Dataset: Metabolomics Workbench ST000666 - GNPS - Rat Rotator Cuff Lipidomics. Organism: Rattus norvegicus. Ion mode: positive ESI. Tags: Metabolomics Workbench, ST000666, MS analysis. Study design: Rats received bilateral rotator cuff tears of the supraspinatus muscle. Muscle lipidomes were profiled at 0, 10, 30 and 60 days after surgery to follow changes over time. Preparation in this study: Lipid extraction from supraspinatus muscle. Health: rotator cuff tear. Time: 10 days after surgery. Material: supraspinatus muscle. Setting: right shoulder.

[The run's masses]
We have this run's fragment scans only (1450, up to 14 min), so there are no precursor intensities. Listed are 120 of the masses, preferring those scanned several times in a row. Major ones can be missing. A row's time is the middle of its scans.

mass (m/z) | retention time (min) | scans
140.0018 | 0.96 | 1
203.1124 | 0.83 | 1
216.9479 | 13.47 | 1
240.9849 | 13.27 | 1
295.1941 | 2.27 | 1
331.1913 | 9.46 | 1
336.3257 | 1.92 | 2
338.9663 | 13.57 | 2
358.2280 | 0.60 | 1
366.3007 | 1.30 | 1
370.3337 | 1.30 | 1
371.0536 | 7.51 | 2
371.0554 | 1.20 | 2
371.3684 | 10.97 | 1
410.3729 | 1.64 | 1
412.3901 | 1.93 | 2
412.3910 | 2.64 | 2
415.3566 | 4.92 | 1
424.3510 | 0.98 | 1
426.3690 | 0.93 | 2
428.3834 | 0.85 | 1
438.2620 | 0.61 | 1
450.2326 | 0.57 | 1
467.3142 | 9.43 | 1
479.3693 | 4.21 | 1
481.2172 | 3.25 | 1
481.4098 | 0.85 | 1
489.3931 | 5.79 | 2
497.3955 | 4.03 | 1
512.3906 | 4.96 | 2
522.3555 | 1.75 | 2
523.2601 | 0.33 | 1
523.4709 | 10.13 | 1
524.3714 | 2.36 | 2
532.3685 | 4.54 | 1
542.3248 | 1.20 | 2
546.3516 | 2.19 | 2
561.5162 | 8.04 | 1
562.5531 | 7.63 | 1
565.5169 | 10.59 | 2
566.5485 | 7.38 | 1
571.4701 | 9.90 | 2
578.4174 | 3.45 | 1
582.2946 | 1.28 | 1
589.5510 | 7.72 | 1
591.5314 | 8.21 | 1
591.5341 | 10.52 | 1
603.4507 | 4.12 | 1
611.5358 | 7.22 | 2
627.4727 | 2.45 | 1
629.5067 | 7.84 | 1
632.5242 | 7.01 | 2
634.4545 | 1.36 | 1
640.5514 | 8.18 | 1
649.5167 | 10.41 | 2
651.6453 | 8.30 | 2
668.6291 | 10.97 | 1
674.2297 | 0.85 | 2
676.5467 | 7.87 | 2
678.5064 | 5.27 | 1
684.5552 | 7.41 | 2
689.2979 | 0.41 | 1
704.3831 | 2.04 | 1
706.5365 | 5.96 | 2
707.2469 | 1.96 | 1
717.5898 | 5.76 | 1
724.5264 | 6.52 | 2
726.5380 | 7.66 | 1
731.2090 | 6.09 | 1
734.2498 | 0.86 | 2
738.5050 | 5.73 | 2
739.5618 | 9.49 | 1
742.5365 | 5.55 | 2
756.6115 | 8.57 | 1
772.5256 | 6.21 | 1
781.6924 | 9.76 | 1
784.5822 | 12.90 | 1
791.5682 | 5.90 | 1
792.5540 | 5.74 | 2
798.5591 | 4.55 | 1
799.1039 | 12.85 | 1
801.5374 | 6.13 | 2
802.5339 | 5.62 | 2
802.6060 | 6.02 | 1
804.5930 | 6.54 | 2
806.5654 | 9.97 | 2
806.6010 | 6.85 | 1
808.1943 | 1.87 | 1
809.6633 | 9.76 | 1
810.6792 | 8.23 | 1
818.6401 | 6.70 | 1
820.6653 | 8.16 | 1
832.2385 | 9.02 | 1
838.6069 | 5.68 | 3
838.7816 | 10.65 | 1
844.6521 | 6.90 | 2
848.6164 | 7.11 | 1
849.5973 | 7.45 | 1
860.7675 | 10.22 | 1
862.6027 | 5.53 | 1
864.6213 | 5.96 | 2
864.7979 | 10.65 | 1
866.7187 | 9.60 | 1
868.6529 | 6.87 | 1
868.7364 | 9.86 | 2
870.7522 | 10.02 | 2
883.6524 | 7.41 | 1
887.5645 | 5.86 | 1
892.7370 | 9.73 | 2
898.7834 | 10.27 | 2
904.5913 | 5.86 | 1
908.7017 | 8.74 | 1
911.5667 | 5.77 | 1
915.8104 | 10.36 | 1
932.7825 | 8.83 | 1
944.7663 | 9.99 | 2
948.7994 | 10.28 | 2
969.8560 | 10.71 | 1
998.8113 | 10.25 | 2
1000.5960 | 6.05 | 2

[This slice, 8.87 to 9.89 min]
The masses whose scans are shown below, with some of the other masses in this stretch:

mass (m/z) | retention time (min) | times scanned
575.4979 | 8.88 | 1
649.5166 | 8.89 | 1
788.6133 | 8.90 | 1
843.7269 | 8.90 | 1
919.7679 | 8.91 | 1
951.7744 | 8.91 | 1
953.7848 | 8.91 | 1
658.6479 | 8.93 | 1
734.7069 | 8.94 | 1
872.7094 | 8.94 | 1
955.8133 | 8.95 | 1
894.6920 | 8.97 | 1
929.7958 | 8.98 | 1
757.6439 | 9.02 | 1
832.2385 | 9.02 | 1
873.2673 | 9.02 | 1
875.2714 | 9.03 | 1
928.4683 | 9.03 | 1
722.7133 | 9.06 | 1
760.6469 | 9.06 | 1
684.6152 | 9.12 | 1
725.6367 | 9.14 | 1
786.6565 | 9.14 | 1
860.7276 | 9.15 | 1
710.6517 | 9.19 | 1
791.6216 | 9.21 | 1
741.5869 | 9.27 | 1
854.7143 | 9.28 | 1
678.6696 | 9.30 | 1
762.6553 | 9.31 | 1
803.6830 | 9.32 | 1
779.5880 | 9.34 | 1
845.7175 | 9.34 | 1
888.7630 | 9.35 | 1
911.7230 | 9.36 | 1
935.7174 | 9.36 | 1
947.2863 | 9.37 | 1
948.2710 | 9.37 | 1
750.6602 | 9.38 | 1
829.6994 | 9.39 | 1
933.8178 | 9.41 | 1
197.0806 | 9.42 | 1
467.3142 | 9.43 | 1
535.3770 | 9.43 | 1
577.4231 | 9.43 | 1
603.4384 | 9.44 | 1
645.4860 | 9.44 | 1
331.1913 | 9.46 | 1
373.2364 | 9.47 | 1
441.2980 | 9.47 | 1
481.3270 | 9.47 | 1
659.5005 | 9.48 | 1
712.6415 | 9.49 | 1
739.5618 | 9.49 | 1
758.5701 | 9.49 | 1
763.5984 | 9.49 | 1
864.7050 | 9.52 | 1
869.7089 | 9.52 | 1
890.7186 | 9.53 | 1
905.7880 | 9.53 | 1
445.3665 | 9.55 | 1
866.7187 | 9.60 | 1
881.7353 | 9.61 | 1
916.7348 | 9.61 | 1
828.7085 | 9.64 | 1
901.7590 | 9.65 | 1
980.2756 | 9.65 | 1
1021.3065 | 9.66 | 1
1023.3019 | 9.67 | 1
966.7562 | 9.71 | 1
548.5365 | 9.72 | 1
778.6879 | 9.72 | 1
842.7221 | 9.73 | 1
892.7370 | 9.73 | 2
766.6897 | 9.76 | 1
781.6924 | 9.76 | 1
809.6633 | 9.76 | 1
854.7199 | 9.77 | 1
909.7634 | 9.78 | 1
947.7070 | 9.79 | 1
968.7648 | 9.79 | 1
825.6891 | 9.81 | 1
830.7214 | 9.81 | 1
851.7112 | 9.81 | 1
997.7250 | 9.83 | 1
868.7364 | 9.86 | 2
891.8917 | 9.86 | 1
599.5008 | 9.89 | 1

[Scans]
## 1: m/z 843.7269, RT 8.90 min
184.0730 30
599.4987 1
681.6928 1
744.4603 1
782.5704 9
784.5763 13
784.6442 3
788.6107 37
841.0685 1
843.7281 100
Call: [M+H]+ of SM 44:1;O2, C49H99N2O6P (rule-based lipid annotation).
Fragment ions:
- 184.0730 = C5H15NO4P+
- 843.7281 = precursor

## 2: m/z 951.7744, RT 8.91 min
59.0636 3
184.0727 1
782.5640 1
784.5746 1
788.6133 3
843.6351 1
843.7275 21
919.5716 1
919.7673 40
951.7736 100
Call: Tentative composition C59H103N2O7+. This ion alone may not settle the call.

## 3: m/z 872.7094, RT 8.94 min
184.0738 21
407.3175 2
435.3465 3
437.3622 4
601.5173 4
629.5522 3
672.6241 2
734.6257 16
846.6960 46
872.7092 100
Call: A weak lead: PC 42:1, C50H98NO8P, [M+H]+. This scan alone may not settle the call. Confidence 0.68.
Fragment ions:
- 184.0738 = C5H15NO4P+
- 435.3465 = C27H47O4+
- 437.3622 = C27H49O4+
- 846.6960 = C48H97NO8P+
- 872.7092 = precursor

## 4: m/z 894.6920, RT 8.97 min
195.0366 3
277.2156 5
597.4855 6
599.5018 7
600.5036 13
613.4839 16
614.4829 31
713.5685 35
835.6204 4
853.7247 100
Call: Appears at about the same time as scan 3, and together they fit one molecule, C50H98NO8P, as [M+H]+ there and [M+Na]+ here. The ion is then C50H98NNaO8P+.

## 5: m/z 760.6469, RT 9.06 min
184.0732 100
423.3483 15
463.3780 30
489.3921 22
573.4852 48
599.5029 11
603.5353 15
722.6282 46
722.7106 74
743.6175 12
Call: Precursor ion composition C47H86NO6+; no structure assigned.
Fragment ions:
- 423.3483 = C26H47O4+
- 463.3780 = C29H51O4+
- 489.3921 = C31H53O4+
- 573.4852 = C37H65O4+
- 599.5029 = C39H67O4+
- 603.5353 = C39H71O4+
- 722.6282 = C44H84NO6+
- 743.6175 = C47H83O6+

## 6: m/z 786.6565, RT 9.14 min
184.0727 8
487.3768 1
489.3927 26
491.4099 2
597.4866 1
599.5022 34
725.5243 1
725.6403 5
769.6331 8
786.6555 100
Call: triacylglycerol; TG 46:5; C49H84O6; [M+NH4]+.
Fragment ions:
- 489.3927 = C31H53O4+
- 491.4099 = C31H55O4+
- 597.4866 = C39H65O4+
- 599.5022 = C39H67O4+
- 769.6331 = C49H85O6+
- 786.6555 = precursor

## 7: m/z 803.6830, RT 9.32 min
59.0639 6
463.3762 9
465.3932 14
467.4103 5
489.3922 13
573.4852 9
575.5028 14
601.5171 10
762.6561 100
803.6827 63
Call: Tentative composition C49H91N2O6+. This ion alone may not settle the call.

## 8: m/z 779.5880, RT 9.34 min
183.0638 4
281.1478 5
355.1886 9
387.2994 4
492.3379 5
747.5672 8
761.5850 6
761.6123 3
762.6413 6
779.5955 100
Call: Losses from the precursor: CH4O to 747.5672.

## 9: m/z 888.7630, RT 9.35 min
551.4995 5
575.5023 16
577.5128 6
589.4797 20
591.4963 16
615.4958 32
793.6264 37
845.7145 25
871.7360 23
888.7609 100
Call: The ion is C55H102NO7+. Confidence 1.00. Likely class: Glycerolipids.
Fragment ions:
- 575.5023 = C37H67O4+
- 589.4797 = C37H65O5+
- 591.4963 = C37H67O5+
- 615.4958 = C39H67O5+
- 845.7145 = C52H95NO7+•
- 871.7360 = C55H99O7+
- 888.7609 = precursor

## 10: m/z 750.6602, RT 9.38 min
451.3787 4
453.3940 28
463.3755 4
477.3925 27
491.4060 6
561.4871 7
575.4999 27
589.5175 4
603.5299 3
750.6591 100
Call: Level 3: TG 43:2 | C46H84O6 | [M+NH4]+. Sum composition; the individual chains are not resolved.
Fragment ions:
- 451.3787 = C28H51O4+
- 453.3940 = C28H53O4+
- 477.3925 = C30H53O4+
- 561.4871 = C36H65O4+
- 589.5175 = C38H69O4+
- 750.6591 = precursor

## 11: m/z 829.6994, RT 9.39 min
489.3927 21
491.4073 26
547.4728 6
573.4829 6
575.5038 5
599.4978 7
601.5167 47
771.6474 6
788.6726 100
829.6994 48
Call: Tentative composition C51H93N2O6+. This ion alone may not settle the call. Confidence 0.79.
Fragment ions:
- 547.4728 = C35H63O4+
- 573.4829 = C32H65N2O6+
- 575.5038 = C37H67O4+
- 599.4978 = C34H67N2O6+
- 771.6474 = C49H87O6+
- 788.6726 = C49H90NO6+
- 829.6994 = precursor

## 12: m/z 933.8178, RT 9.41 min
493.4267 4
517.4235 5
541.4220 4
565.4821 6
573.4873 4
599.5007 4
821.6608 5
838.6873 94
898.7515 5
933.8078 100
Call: Tentative composition C57H109N2O7+. This ion alone may not settle the call.

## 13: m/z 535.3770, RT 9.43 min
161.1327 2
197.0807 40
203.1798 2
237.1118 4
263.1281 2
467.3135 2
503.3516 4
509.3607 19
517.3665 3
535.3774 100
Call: Ranked ion formulas (unconfirmed): C35H51O4+, score 0.89. If C35H51O4+: assigned ions: 517.3665 C35H49O3+, 509.3607 C33H49O4+, 503.3516 C34H47O3+, 467.3135 C30H43O4+, 263.1281 C15H19O4+, 237.1118 C13H17O4+, 203.1798 C15H23+, 197.0807 C10H13O4+, 161.1327 C12H17+.

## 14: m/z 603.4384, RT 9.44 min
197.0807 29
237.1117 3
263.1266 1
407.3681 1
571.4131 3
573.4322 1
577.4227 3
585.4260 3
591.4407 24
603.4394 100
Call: Losses from the precursor: CH4O to 571.4131. Ranked ion formulas (unconfirmed): C40H59O4+, score 0.64; C35H59N2O6+, score 0.29. The first would be C40H58O4 as [M+H]+. If C40H59O4+: assigned product ions: 577.4227 C38H57O4+, 573.4322 C39H57O3+, 571.4131 C39H55O3+, 237.1117 C13H17O4+, 197.0807 C10H13O4+.

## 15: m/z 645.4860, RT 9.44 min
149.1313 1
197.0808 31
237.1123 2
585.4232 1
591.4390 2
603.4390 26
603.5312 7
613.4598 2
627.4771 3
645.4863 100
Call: Tentative composition C43H65O4+. Confidence 0.65. Likely class: Prenol lipids.
Fragment ions:
- 197.0808 = C10H13O4+
- 237.1123 = C13H17O4+
- 591.4390 = C39H59O4+
- 603.4390 = C40H59O4+
- 613.4598 = C42H61O3+
- 627.4771 = C43H63O3+
- 645.4863 = precursor

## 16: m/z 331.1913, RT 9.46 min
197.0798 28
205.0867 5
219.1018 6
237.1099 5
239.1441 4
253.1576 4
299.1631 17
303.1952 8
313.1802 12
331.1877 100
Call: Ranked ion formulas (unconfirmed): C20H27O4+, score 0.78. The first would be C20H26O4 as [M+H]+. If C20H27O4+: assigned ions: 313.1802 C20H25O3+, 303.1952 C19H27O3+, 299.1631 C19H23O3+, 253.1576 C18H21O+, 239.1441 C17H19O+, 219.1018 C13H15O3+, 205.0867 C12H13O3+, 197.0798 C10H13O4+.

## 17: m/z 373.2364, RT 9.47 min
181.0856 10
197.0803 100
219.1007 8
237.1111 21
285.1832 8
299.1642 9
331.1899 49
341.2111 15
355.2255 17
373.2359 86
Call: The ion is C23H33O4+. Confidence 0.94.
Fragment ions:
- 181.0856 = C10H13O3+
- 197.0803 = C10H13O4+
- 219.1007 = C13H15O3+
- 237.1111 = C13H17O4+
- 299.1642 = C19H23O3+
- 331.1899 = C20H27O4+
- 341.2111 = C22H29O3+
- 355.2255 = C23H31O3+
- 373.2359 = precursor

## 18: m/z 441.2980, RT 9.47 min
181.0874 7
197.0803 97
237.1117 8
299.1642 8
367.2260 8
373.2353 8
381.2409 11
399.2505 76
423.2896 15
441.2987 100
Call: Tentative composition C28H41O4+. This scan alone may not settle the call. Confidence 0.72.
Fragment ions:
- 197.0803 = C10H13O4+
- 237.1117 = C13H17O4+
- 299.1642 = C19H23O3+
- 367.2260 = C24H31O3+
- 381.2409 = C25H33O3+
- 423.2896 = C28H39O3+
- 441.2987 = precursor

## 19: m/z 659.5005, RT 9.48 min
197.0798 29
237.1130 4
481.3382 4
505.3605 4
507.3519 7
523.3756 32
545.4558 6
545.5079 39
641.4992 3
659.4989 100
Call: Tentative composition C37H72O7P+. Confidence 0.80.
Fragment ions:
- 237.1130 = C13H17O4+
- 523.3756 = C27H56O7P+
- 545.4558 = C35H61O4+
- 545.5079 = C33H70O3P+
- 659.4989 = precursor

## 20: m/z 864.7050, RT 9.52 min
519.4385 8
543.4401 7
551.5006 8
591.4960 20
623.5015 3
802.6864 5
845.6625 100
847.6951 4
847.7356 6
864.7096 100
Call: Tentative composition C55H94NO6+.

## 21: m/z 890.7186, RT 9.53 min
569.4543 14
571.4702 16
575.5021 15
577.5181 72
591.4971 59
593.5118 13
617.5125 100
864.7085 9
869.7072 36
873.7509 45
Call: Tentative composition C57H96NO6+.
Fragment ions:
- 569.4543 = C37H61O4+
- 571.4702 = C37H63O4+
- 575.5021 = C37H67O4+
- 577.5181 = C37H69O4+
- 591.4971 = C37H67O5+
- 593.5118 = C37H69O5+
- 617.5125 = C39H69O5+
- 864.7085 = C55H94NO6+

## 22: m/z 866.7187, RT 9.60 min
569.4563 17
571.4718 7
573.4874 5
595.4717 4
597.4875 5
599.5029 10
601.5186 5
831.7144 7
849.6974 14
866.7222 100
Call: The ion is C55H96NO6+. Confidence 0.99. Likely class: Glycerolipids.
Fragment ions:
- 569.4563 = C37H61O4+
- 571.4718 = C37H63O4+
- 573.4874 = C37H65O4+
- 595.4717 = C39H63O4+
- 597.4875 = C39H65O4+
- 599.5029 = C39H67O4+
- 601.5186 = C39H69O4+
- 831.7144 = C55H93NO4+•
- 849.6974 = C55H93O6+
- 866.7222 = precursor

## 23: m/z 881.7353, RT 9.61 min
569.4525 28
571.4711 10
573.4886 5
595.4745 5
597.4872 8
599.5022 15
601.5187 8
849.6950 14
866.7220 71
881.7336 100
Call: Tentative composition C55H97N2O6+. This ion alone may not settle the call.

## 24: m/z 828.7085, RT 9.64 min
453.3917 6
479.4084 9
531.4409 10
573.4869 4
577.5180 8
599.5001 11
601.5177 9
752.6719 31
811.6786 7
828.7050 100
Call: Level 3: TG 49:5 | C52H90O6 | [M+NH4]+.
Fragment ions:
- 453.3917 = C28H53O4+
- 479.4084 = C30H55O4+
- 531.4409 = C34H59O4+
- 573.4869 = C37H65O4+
- 577.5180 = C37H69O4+
- 601.5177 = C39H69O4+
- 752.6719 = C50H88O4+•
- 811.6786 = C52H91O6+
- 828.7050 = precursor

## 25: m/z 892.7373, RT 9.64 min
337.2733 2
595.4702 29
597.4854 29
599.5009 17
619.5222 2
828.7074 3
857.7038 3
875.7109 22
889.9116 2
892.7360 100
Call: Level 3: TG 54:8 | C57H94O6 | [M+NH4]+.
Fragment ions:
- 337.2733 = C21H37O3+
- 595.4702 = C39H63O4+
- 597.4854 = C39H65O4+
- 599.5009 = C39H67O4+
- 828.7074 = C52H94NO6+
- 857.7038 = C57H93O5+
- 875.7109 = C57H95O6+
- 892.7360 = precursor

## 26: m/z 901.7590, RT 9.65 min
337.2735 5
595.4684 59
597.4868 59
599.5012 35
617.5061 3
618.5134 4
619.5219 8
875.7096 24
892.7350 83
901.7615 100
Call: Tentative composition C55H101N2O7+. This ion alone may not settle the call. Confidence 0.74.
Fragment ions:
- 337.2735 = C21H37O3+
- 595.4684 = C34H63N2O6+
- 618.5134 = C38H68NO5+
- 901.7615 = precursor

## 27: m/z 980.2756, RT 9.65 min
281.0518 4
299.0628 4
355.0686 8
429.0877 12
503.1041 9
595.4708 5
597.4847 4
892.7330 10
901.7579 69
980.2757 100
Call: Likely siloxane background ion. This scan alone may not settle the call. Confidence 0.93.

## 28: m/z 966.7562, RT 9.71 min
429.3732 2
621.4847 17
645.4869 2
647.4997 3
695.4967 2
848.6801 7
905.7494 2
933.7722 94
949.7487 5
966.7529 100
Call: Tentative composition C63H100NO6+. This scan alone may not settle the call.

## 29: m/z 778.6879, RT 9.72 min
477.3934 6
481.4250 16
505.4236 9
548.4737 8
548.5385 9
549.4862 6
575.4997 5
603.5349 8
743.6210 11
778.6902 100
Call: The ion is C48H92NO6+. Confidence 1.00. Likely class: Glycerolipids.
Fragment ions:
- 477.3934 = C30H53O4+
- 481.4250 = C30H57O4+
- 505.4236 = C32H57O4+
- 548.5385 = C36H70NO2+
- 549.4862 = C35H65O4+
- 603.5349 = C39H71O4+
- 778.6902 = precursor

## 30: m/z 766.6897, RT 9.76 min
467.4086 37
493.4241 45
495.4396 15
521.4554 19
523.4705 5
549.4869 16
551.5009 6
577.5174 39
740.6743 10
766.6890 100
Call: The ion is C47H92NO6+. Confidence 1.00. Likely class: Glycerolipids.
Fragment ions:
- 467.4086 = C29H55O4+
- 493.4241 = C31H57O4+
- 495.4396 = C31H59O4+
- 521.4554 = C33H61O4+
- 523.4705 = C33H63O4+
- 549.4869 = C35H65O4+
- 551.5009 = C35H67O4+
- 577.5174 = C37H69O4+
- 740.6743 = C45H90NO6+
- 766.6890 = precursor

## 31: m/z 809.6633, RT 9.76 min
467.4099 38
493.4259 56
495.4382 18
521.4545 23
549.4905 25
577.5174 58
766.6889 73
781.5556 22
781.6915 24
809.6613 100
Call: Tentative composition C50H90NaO6+. This ion alone may not settle the call. Confidence 0.83.
Fragment ions:
- 495.4382 = C29H60NaO4+
- 549.4905 = C35H65O4+
- 809.6613 = precursor

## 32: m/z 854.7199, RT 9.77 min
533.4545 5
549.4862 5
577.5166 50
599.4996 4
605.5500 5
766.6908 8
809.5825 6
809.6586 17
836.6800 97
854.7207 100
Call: The ion is C54H96NO6+. This scan alone may not settle the call.

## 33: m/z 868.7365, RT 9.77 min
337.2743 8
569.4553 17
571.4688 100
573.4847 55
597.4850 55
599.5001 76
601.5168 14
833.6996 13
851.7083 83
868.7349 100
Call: triacylglycerol; TG 52:6; C55H94O6; [M+NH4]+. Only the total of carbons and double bonds is known.
Fragment ions:
- 337.2743 = C21H37O3+
- 569.4553 = C37H61O4+
- 597.4850 = C39H65O4+
- 601.5168 = C39H69O4+
- 833.6996 = C55H93O5+
- 851.7083 = C55H95O6+
- 868.7349 = precursor

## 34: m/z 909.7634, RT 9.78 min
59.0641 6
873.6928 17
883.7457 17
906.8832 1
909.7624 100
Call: Tentative composition C57H101N2O6+. This ion alone may not settle the call.

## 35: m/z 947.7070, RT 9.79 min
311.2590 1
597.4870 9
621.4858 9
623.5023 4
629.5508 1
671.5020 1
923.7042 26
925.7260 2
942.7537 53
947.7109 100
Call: Tentative composition C61H96NaO6+.

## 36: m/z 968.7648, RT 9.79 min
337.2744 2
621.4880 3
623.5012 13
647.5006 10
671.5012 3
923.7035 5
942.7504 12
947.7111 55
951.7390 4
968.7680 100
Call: The ion is C63H102NO6+.

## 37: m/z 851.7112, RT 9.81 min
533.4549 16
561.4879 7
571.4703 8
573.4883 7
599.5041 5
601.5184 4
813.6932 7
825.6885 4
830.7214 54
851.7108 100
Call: Appears at about the same time as scan 33, and the two masses fit one molecule, C55H94O6, as [M+NH4]+ there and [M+H]+ here. The ion is then C55H95O6+.

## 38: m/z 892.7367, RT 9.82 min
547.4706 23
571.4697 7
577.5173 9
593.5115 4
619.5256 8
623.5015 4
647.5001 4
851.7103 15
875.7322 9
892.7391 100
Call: The ion is C57H98NO6+. Confidence 0.98. Likely class: Glycerolipids.
Fragment ions:
- 547.4706 = C35H63O4+
- 571.4697 = C37H63O4+
- 577.5173 = C37H69O4+
- 593.5115 = C37H69O5+
- 623.5015 = C41H67O4+
- 647.5001 = C43H67O4+
- 851.7103 = C55H95O6+
- 875.7322 = C57H97NO5+•
- 892.7391 = precursor

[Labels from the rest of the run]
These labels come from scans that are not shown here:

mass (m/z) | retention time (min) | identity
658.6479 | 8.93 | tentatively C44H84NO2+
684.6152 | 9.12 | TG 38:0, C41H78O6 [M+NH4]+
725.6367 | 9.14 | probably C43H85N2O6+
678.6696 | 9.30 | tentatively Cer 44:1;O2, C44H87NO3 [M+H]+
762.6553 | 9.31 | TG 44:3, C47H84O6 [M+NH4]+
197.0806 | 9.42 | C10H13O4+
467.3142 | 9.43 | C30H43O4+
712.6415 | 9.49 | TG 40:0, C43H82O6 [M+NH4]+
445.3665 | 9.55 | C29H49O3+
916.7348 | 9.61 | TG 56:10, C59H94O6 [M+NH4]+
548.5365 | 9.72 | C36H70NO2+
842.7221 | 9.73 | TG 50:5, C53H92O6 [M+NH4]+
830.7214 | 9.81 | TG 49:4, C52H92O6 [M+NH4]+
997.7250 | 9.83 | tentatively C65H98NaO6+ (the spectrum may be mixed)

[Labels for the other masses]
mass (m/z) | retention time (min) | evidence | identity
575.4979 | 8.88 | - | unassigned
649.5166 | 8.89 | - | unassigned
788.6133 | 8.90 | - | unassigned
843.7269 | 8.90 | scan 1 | SM 44:1;O2, C49H99N2O6P [M+H]+
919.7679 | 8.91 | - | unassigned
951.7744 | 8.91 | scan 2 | tentatively C59H103N2O7+
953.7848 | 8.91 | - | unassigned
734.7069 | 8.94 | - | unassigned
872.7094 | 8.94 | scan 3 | tentatively PC 42:1, C50H98NO8P [M+H]+
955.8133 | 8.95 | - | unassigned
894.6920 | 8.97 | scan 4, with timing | probably [M+Na]+ of the molecule that gives 872.7094 (tentatively PC 42:1)
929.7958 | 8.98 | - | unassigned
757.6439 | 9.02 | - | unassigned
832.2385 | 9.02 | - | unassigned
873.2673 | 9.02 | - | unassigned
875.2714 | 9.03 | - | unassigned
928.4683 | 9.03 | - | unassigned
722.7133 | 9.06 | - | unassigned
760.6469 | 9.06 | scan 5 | C47H86NO6+
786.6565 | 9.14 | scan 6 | TG 46:5, C49H84O6 [M+NH4]+
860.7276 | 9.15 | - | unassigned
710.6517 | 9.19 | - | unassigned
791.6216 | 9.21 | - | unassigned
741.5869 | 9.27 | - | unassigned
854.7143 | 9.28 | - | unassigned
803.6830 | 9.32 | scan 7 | tentatively C49H91N2O6+
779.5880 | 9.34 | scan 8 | unassigned
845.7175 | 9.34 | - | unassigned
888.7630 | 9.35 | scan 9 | C55H102NO7+
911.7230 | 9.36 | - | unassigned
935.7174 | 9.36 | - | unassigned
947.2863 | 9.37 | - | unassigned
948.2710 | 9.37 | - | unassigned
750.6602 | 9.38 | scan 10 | TG 43:2, C46H84O6 [M+NH4]+
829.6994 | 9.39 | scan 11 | tentatively C51H93N2O6+
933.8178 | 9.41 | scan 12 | tentatively C57H109N2O7+
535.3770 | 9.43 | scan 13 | unassigned
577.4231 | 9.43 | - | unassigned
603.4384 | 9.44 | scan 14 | unassigned
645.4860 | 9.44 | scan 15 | tentatively C43H65O4+
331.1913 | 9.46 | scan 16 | unassigned
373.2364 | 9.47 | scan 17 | C23H33O4+
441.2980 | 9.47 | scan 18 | tentatively C28H41O4+
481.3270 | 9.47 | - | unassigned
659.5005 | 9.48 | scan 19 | tentatively C37H72O7P+
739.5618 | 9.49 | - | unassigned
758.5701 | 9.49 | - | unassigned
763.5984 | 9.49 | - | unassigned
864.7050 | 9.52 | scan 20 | tentatively C55H94NO6+
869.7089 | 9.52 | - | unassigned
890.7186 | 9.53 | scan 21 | tentatively C57H96NO6+
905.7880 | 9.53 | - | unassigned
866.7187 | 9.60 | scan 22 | C55H96NO6+
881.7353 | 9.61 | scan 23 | tentatively C55H97N2O6+
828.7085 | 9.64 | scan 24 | TG 49:5, C52H90O6 [M+NH4]+
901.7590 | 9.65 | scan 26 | tentatively C55H101N2O7+
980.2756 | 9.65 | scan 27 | probably a siloxane background ion
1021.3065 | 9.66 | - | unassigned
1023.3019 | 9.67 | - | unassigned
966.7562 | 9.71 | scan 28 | tentatively C63H100NO6+
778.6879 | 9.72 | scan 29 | C48H92NO6+
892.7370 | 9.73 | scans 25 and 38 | TG 54:8, C57H94O6 [M+NH4]+
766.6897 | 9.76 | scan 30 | C47H92NO6+
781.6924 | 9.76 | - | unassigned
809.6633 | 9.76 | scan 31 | tentatively C50H90NaO6+
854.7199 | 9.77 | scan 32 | probably C54H96NO6+
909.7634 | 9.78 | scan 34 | tentatively C57H101N2O6+
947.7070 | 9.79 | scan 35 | tentatively C61H96NaO6+
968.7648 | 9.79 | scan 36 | probably C63H102NO6+
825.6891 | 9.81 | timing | probably [M+H]+ of the molecule that gives 842.7221 (TG 50:5)
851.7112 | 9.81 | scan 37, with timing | probably [M+H]+ of the molecule that gives 868.7364 (TG 52:6)
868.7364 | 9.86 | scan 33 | TG 52:6, C55H94O6 [M+NH4]+
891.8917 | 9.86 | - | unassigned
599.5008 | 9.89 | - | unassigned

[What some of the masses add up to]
- At 8.94 min, 2 masses probably come from one molecule, tentatively PC 42:1 (C50H98NO8P): 872.7094 [M+H]+ and 894.6920 [M+Na]+.
- At 9.73 min, 2 masses probably come from one molecule, TG 50:5 (C53H92O6): 842.7221 [M+NH4]+ and 825.6891 [M+H]+.
- At 9.86 min, 2 masses probably come from one molecule, TG 52:6 (C55H94O6): 868.7364 [M+NH4]+ and 851.7112 [M+H]+.